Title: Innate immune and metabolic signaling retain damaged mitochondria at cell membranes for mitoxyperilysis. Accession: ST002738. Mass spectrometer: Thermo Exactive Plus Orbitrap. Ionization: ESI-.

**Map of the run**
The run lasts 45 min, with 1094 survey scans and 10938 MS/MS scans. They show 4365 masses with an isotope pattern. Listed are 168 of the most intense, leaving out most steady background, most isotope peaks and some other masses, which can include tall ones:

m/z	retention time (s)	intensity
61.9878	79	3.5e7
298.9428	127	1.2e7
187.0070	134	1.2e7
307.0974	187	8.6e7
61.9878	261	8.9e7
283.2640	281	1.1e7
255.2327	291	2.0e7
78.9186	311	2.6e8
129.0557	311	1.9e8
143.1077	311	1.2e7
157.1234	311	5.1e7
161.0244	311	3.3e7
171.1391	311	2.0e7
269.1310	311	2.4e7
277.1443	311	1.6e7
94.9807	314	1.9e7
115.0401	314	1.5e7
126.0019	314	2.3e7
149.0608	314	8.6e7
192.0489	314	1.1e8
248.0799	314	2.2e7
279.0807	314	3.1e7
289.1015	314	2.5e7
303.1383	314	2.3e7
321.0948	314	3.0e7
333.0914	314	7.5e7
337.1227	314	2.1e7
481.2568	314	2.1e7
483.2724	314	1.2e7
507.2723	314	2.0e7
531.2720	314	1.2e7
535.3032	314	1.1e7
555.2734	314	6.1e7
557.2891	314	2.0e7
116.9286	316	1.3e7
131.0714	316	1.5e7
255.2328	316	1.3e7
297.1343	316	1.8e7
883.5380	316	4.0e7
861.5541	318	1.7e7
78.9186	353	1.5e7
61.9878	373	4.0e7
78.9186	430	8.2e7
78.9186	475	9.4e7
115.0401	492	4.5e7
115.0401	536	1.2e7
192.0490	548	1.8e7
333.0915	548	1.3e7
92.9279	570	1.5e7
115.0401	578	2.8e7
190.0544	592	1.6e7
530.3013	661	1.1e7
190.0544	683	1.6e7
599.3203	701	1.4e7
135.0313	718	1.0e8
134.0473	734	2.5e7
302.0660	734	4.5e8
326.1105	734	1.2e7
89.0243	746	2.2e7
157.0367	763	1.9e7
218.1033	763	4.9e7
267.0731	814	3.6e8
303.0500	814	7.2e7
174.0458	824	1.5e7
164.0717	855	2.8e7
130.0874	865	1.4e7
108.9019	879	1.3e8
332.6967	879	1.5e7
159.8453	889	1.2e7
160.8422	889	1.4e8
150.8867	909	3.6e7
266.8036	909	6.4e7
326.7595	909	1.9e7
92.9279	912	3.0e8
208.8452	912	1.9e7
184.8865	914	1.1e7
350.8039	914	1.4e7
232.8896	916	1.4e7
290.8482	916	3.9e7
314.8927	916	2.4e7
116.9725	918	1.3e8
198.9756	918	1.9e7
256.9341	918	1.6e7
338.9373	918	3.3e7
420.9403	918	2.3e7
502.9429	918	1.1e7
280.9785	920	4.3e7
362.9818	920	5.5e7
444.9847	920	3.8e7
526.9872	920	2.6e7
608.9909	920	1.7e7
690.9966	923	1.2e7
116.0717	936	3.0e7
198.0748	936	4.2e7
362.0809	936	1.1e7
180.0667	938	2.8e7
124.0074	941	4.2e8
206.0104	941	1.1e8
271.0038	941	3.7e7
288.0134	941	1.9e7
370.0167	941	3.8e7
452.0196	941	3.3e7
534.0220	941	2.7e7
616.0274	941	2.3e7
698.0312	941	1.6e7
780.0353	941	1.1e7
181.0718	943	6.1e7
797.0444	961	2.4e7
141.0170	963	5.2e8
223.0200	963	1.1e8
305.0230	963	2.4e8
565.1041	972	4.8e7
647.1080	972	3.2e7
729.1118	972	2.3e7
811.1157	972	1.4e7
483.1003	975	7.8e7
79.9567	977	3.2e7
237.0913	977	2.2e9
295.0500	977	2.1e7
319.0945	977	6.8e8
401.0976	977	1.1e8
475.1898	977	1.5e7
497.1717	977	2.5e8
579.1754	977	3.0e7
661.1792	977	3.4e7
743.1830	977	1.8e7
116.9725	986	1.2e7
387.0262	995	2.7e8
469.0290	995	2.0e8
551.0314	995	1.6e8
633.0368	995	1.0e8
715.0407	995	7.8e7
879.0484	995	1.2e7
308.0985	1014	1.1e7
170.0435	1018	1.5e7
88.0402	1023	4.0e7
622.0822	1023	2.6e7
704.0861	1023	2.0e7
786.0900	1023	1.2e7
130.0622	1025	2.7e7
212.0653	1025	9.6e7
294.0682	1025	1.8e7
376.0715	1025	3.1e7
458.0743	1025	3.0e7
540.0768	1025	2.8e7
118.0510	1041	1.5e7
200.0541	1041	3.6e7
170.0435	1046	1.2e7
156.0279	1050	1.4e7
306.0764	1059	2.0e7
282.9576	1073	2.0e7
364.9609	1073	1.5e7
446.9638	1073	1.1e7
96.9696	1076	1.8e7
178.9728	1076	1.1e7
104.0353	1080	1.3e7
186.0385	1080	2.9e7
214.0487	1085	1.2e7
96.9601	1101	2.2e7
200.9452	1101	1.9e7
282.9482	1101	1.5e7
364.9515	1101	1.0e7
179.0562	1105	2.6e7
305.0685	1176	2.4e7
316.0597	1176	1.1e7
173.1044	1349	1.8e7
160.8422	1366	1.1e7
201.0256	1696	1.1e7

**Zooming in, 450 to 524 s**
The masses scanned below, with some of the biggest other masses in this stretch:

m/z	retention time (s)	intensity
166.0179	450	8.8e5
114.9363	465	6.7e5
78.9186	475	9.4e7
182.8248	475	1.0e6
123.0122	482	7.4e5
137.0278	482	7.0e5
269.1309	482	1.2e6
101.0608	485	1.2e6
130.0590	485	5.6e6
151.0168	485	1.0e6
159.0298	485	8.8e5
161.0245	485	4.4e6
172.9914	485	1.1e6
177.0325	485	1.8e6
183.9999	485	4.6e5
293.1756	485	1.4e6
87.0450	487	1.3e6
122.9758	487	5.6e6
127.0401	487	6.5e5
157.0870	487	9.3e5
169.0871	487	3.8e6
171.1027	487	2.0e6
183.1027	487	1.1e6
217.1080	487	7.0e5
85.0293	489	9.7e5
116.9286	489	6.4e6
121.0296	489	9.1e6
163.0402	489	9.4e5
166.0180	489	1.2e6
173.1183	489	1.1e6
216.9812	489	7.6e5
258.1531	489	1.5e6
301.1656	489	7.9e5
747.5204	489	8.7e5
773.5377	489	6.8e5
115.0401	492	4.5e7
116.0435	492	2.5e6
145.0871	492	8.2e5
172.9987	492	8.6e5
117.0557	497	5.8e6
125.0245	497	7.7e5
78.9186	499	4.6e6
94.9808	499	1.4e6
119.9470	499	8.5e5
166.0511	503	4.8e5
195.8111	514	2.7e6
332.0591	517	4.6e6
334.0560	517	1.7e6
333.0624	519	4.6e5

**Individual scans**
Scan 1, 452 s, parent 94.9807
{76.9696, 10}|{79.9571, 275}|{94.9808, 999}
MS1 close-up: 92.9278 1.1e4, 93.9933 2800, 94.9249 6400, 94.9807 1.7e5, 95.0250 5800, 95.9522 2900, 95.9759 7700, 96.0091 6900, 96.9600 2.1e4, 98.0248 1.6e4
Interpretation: [M-H]- of CH4O3S; a weak lead is Methanesulfonic acid, CS(=O)(=O)O or something close to it.
Candidates for CH4O3S [M-H]-, with the chance of each:
  Methanesulfonic acid, CS(=O)(=O)O: 0.48
  not listed: 0.52

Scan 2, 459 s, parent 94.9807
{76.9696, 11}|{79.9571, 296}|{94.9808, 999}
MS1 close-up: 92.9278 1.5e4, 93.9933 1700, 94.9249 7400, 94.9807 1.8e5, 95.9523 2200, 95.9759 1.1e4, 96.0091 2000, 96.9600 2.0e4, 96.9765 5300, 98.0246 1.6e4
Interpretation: Likely formula CH4O3S ([M-H]-, ion CH3O3S-). Likely class: Organic sulfonic acids and derivatives.
Candidates for CH4O3S [M-H]-, with the chance of each:
  Methanesulfonic acid, CS(=O)(=O)O: 0.50
  methanesulfinoperoxoic acid, CS(=O)OO: 0.11
  C=S(=O)(O)O: 0.04
  not listed: 0.35

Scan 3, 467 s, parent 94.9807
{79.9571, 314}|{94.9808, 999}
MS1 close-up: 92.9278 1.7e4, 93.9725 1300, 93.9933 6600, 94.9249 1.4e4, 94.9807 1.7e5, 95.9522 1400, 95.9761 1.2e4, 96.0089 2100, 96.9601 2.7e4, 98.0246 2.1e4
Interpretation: Likely formula CH4O3S ([M-H]-, ion CH3O3S-). This scan alone may not settle the call.
Candidates for CH4O3S [M-H]-, with the chance of each:
  Methanesulfonic acid, CS(=O)(=O)O: 0.45
  methanesulfinoperoxoic acid, CS(=O)OO: 0.10
  C=S(=O)(O)O: 0.03
  not listed: 0.42

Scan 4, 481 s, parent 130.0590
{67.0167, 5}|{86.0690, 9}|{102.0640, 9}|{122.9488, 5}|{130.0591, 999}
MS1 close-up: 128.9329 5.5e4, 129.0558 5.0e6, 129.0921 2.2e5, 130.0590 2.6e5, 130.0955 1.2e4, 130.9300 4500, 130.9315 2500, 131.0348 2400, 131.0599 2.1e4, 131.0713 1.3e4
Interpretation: Best ion formula, uncertain: C6H9O3-. The selected precursor is its M+1 isotope peak.

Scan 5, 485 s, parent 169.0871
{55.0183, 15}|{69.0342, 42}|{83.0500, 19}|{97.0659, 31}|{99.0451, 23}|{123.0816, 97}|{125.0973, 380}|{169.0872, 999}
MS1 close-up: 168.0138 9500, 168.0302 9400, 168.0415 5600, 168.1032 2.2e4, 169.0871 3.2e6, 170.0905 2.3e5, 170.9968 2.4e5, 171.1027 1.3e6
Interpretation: Formula only (level 4): ion C9H13O3-; adduct uncertain.
Peak formulas, by exact mass:
  169.0872 = C9H13O3- (precursor)
  125.0973 = C8H13O- (loss of CO2)
  123.0816 = C8H11O- (loss of CH2O2)
  99.0451 = C5H7O2- (loss of C4H6O)
  97.0659 = C6H9O- (loss of C3H4O2)
  83.0500 = C5H7O- (loss of C4H6O2)
  69.0342 = C4H5O- (loss of C5H8O2)

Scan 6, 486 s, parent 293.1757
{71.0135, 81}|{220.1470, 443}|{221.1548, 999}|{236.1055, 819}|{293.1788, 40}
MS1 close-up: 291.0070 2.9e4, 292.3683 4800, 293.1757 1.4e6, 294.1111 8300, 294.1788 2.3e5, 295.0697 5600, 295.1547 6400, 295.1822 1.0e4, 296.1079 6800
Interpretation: Likely formula C17H26O4 ([M-H]-, ion C17H25O4-).
Peak formulas, by exact mass:
  293.1788 = C17H25O4- (precursor)
  236.1055 = C13H16O4-•
  221.1548 = C14H21O2- (loss of C3H4O2)
  220.1470 = C14H20O2-•
  71.0135 = C3H3O2-
Candidates for C17H26O4 [M-H]-, with the chance of each:
  CC(C)(C)C1=CC(O)(CCC(=O)O)C=C(C(C)(C)C)C1=O: 0.37
  CCOC(=O)C1=CC(O)(C(C)(C)C)C(=O)C(C(C)(C)C)=C1: 0.04
  (3,5-ditert-butyl-4-hydroxyphenyl) 3-hydroxypropanoate, CC(C)(C)c1cc(OC(=O)CCO)cc(C(C)(C)C)c1O: 0.04
  not listed: 0.55

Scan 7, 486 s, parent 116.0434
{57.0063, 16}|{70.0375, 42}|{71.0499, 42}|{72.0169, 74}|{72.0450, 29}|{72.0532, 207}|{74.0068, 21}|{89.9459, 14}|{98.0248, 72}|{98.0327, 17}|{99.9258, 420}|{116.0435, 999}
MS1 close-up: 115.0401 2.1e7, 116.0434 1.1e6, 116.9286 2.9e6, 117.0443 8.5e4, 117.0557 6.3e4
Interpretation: The ion is C5H7O3-. The selected precursor is its M+1 isotope peak.

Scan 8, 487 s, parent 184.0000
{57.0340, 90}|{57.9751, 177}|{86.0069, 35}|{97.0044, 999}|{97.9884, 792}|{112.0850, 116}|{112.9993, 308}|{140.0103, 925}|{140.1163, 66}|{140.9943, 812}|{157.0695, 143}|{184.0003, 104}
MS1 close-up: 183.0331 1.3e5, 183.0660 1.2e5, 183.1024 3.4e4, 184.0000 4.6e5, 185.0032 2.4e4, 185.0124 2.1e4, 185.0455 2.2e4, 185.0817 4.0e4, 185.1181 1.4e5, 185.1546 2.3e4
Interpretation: Likely formula C5H3N3O5 ([M-H]-, ion C5H2N3O5-).
Peak formulas, by exact mass:
  184.0003 = C5H2N3O5- (precursor)
  140.9943 = C4HN2O4- (loss of HNCO)
  140.0103 = C4H2N3O3- (loss of CO2)
  112.9993 = C3HN2O3- (loss of C2HNO2)
  97.9884 = C3NO3- (loss of C2H2N2O2)
  97.0044 = C3HN2O2- (loss of C2HNO3)
Candidates for C5H3N3O5 [M-H]-, with the chance of each:
  O=C=NC1(O)C(=O)NC(=O)NC1=O (in silico): 0.07
  O=C1NC(=O)C2(N1)OC(=O)NC2=O (in silico): 0.03
  not listed: 0.90

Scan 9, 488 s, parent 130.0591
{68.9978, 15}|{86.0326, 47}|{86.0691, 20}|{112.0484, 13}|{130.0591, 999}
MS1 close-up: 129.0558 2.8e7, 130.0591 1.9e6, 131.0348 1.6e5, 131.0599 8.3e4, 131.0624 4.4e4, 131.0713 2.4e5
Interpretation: The ion is C6H9O3-. The selected precursor is its M+1 isotope peak.

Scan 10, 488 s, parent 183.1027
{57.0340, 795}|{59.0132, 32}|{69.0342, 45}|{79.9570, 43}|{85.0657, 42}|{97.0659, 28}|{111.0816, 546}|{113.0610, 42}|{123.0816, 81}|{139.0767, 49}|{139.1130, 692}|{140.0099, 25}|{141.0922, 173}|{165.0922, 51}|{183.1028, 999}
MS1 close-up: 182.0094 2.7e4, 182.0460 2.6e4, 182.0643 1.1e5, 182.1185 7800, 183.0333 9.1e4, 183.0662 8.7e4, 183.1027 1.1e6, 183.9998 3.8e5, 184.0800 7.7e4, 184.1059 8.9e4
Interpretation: The ion is C10H15O3-.
Peak formulas, by exact mass:
  183.1028 = C10H15O3- (precursor)
  165.0922 = C10H13O2- (loss of H2O)
  141.0922 = C8H13O2- (loss of C2H2O)
  139.1130 = C9H15O- (loss of CO2)
  139.0767 = C8H11O2- (loss of C2H4O)
  123.0816 = C8H11O- (loss of C2H4O2)
  113.0610 = C6H9O2- (loss of C4H6O)
  111.0816 = C7H11O- (loss of C3H4O2)
  85.0657 = C5H9O- (loss of C5H6O2)
  69.0342 = C4H5O- (loss of C6H10O2)
  59.0132 = C2H3O2- (loss of C8H12O)
  57.0340 = C3H5O- (loss of C7H10O2)

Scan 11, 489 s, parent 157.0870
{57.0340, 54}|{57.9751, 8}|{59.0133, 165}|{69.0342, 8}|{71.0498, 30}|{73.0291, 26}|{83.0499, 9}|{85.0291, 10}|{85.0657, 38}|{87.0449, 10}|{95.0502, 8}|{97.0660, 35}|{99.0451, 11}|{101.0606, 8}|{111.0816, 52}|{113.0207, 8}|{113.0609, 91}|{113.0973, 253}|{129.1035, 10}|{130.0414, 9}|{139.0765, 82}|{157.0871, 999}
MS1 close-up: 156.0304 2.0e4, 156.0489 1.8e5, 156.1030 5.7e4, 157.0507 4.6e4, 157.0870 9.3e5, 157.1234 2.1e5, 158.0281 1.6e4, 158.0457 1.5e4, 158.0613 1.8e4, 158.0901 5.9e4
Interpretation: The ion is C8H13O3-.
Peak formulas, by exact mass:
  157.0871 = C8H13O3- (precursor)
  139.0765 = C8H11O2- (loss of H2O)
  113.0973 = C7H13O- (loss of CO2)
  113.0609 = C6H9O2- (loss of C2H4O)
  111.0816 = C7H11O- (loss of CH2O2)
  99.0451 = C5H7O2- (loss of C3H6O)
  97.0660 = C6H9O- (loss of C2H4O2)
  85.0657 = C5H9O- (loss of C3H4O2)
  85.0291 = C4H5O2- (loss of C4H8O)
  73.0291 = C3H5O2- (loss of C5H8O)
  71.0498 = C4H7O- (loss of C4H6O2)
  59.0133 = C2H3O2- (loss of C6H10O)
  57.0340 = C3H5O- (loss of C5H8O2)

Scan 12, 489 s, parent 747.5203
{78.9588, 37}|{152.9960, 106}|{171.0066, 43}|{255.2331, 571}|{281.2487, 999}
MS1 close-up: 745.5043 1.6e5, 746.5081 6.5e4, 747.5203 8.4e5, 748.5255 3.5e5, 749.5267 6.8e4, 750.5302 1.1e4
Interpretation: Lipid: PG 16:0_18:1 (C40H77O10P, [M-H]-).
Peak formulas, by exact mass:
  281.2487 = C18H33O2-
  255.2331 = C16H31O2-
  171.0066 = C3H8O6P-
  152.9960 = C3H6O5P-

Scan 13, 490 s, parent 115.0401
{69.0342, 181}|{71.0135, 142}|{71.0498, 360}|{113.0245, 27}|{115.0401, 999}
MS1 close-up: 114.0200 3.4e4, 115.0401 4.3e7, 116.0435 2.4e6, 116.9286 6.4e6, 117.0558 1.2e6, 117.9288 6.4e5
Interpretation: The ion is C5H7O3-.
Peak formulas, by exact mass:
  115.0401 = C5H7O3- (precursor)
  71.0498 = C4H7O- (loss of CO2)
  71.0135 = C3H3O2- (loss of C2H4O)
  69.0342 = C4H5O- (loss of CH2O2)

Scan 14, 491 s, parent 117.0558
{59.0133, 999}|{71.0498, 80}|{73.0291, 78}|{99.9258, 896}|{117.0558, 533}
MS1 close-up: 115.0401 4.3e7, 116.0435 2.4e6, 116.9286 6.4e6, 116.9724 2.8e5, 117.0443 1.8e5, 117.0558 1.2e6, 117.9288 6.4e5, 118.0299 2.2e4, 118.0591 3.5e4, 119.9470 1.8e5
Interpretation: The ion is C5H9O3-.
Peak formulas, by exact mass:
  117.0558 = C5H9O3- (precursor)
  73.0291 = C3H5O2- (loss of C2H4O)
  71.0498 = C4H7O- (loss of CH2O2)
  59.0133 = C2H3O2- (loss of C3H6O)

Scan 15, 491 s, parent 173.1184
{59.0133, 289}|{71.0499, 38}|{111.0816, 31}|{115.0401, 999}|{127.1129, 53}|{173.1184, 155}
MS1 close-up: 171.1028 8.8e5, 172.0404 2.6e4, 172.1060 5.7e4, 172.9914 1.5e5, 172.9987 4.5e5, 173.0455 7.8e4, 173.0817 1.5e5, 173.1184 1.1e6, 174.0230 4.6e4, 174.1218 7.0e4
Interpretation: The ion is C9H17O3-.
Peak formulas, by exact mass:
  173.1184 = C9H17O3- (precursor)
  127.1129 = C8H15O- (loss of CH2O2)
  115.0401 = C5H7O3- (loss of C4H10)
  59.0133 = C2H3O2- (loss of C7H14O)

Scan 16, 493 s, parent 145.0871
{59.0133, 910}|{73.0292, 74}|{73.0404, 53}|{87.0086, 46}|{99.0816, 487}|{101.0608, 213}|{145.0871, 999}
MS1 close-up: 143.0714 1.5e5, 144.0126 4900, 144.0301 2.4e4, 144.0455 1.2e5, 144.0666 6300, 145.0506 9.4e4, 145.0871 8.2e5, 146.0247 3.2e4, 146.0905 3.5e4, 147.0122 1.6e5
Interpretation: The ion is C7H13O3-.
Peak formulas, by exact mass:
  145.0871 = C7H13O3- (precursor)
  101.0608 = C5H9O2- (loss of C2H4O)
  99.0816 = C6H11O- (loss of CH2O2)
  87.0086 = C3H3O3- (loss of C4H10)
  73.0292 = C3H5O2- (loss of C4H8O)
  59.0133 = C2H3O2- (loss of C5H10O)

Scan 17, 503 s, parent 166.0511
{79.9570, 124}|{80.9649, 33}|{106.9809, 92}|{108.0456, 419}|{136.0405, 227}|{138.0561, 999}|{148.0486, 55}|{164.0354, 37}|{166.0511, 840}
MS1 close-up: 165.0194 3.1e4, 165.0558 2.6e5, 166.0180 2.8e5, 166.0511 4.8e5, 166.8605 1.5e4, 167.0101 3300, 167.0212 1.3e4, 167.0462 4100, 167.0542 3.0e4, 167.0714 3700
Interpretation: [M-H]-, C8H9NO3, O=Cc1c(CO)cnc(C)c1O, Pyridoxal [level 2]. Class: Organoheterocyclic compounds > Pyridines and derivatives.
Peak formulas, by exact mass:
  166.0511 = C8H8NO3- (precursor)
  138.0561 = C7H8NO2- (loss of CO)
  136.0405 = C7H6NO2- (loss of CH2O)
  108.0456 = C6H6NO- (loss of C2H2O2)

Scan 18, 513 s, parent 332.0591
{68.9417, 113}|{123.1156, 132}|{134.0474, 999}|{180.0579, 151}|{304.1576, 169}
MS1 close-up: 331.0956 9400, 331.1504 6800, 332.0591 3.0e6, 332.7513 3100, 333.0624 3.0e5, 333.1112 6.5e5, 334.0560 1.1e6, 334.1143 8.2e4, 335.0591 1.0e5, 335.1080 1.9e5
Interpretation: C11H15N5O3S, seen as [M+Cl]-; assigned to 5'-methylthioadenosine, CSCC1OC(n2cnc3c(N)ncnc32)C(O)C1O.
Peak formulas, by exact mass:
  134.0474 = C5H4N5- deprotonated adenine
Candidates for C11H15N5O3S [M+Cl]-, with the chance of each:
  5'-methylthioadenosine, CSCC1OC(n2cnc3c(N)ncnc32)C(O)C1O: 0.90
  not listed: 0.10

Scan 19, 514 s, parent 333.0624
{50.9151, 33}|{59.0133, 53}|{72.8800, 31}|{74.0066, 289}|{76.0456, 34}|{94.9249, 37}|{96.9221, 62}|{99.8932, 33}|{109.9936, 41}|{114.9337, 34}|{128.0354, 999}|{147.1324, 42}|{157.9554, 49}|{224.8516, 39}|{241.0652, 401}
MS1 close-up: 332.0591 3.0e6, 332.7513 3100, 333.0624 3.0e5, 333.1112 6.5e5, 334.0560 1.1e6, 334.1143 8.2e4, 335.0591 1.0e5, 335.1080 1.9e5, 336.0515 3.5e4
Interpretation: Likely 5'-methylthioadenosine, CSCC1OC(n2cnc3c(N)ncnc32)C(O)C1O (C11H15N5O3S, [M+Cl]-). The selected precursor is its M+1 isotope peak. The spectrum may be mixed.

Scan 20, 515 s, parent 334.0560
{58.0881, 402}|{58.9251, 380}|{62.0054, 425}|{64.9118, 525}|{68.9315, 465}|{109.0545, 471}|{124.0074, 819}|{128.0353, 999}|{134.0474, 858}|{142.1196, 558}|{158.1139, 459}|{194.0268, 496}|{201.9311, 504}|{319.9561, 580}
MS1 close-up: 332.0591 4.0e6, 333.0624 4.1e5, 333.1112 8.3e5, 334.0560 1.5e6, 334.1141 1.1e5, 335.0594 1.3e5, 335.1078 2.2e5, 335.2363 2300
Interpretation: Best ion formula, uncertain: C11H15ClN5O3S-. The selected precursor is its M+2 isotope peak.

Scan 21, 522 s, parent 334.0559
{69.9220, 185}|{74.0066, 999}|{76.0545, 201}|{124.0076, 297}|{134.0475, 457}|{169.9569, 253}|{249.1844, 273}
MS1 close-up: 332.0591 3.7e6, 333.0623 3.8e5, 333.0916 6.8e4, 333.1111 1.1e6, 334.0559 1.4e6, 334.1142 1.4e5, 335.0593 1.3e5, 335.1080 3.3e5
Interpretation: Tentatively 5'-methylthioadenosine, CSCC1OC(n2cnc3c(N)ncnc32)C(O)C1O (C11H15N5O3S, [M+Cl]-). The selected precursor is its M+2 isotope peak.

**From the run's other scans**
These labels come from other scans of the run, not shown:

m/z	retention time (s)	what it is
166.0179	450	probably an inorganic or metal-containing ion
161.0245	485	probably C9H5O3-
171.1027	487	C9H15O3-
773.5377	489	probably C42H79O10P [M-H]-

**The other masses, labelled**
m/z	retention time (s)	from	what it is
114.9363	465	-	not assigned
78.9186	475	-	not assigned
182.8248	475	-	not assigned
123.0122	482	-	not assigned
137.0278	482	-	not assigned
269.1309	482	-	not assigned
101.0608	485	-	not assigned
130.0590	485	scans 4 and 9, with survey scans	probably an isotope peak of 129.0558
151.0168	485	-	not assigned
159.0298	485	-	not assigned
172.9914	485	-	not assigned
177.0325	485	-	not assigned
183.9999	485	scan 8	probably C5H3N3O5 [M-H]-
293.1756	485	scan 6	probably C17H26O4 [M-H]-
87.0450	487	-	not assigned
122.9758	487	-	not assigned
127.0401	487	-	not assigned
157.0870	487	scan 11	C8H13O3-
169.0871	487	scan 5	C9H13O3-
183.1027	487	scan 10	C10H15O3-
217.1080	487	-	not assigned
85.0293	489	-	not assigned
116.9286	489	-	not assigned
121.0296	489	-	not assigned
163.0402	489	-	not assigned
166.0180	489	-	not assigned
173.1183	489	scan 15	C9H17O3-
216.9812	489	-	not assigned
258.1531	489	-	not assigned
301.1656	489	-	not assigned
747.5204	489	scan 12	PG 16:0_18:1 or its isomer BMP, C40H77O10P [M-H]-
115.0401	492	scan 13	C5H7O3-
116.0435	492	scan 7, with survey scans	probably an isotope peak of 115.0401
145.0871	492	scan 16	C7H13O3-
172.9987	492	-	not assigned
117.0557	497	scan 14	C5H9O3-
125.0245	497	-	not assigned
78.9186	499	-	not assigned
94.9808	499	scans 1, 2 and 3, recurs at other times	tentatively Methanesulfonic acid or an isomer, CH4O3S [M-H]-, usually a lab contaminant (perhaps background, or a peak's tail)
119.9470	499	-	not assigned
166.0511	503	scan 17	putatively Pyridoxal, C8H9NO3 [M-H]-
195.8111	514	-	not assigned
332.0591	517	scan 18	5'-methylthioadenosine, C11H15N5O3S [M+Cl]-
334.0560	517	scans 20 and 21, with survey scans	probably an isotope peak of 332.0591
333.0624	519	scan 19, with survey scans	probably an isotope peak of 332.0591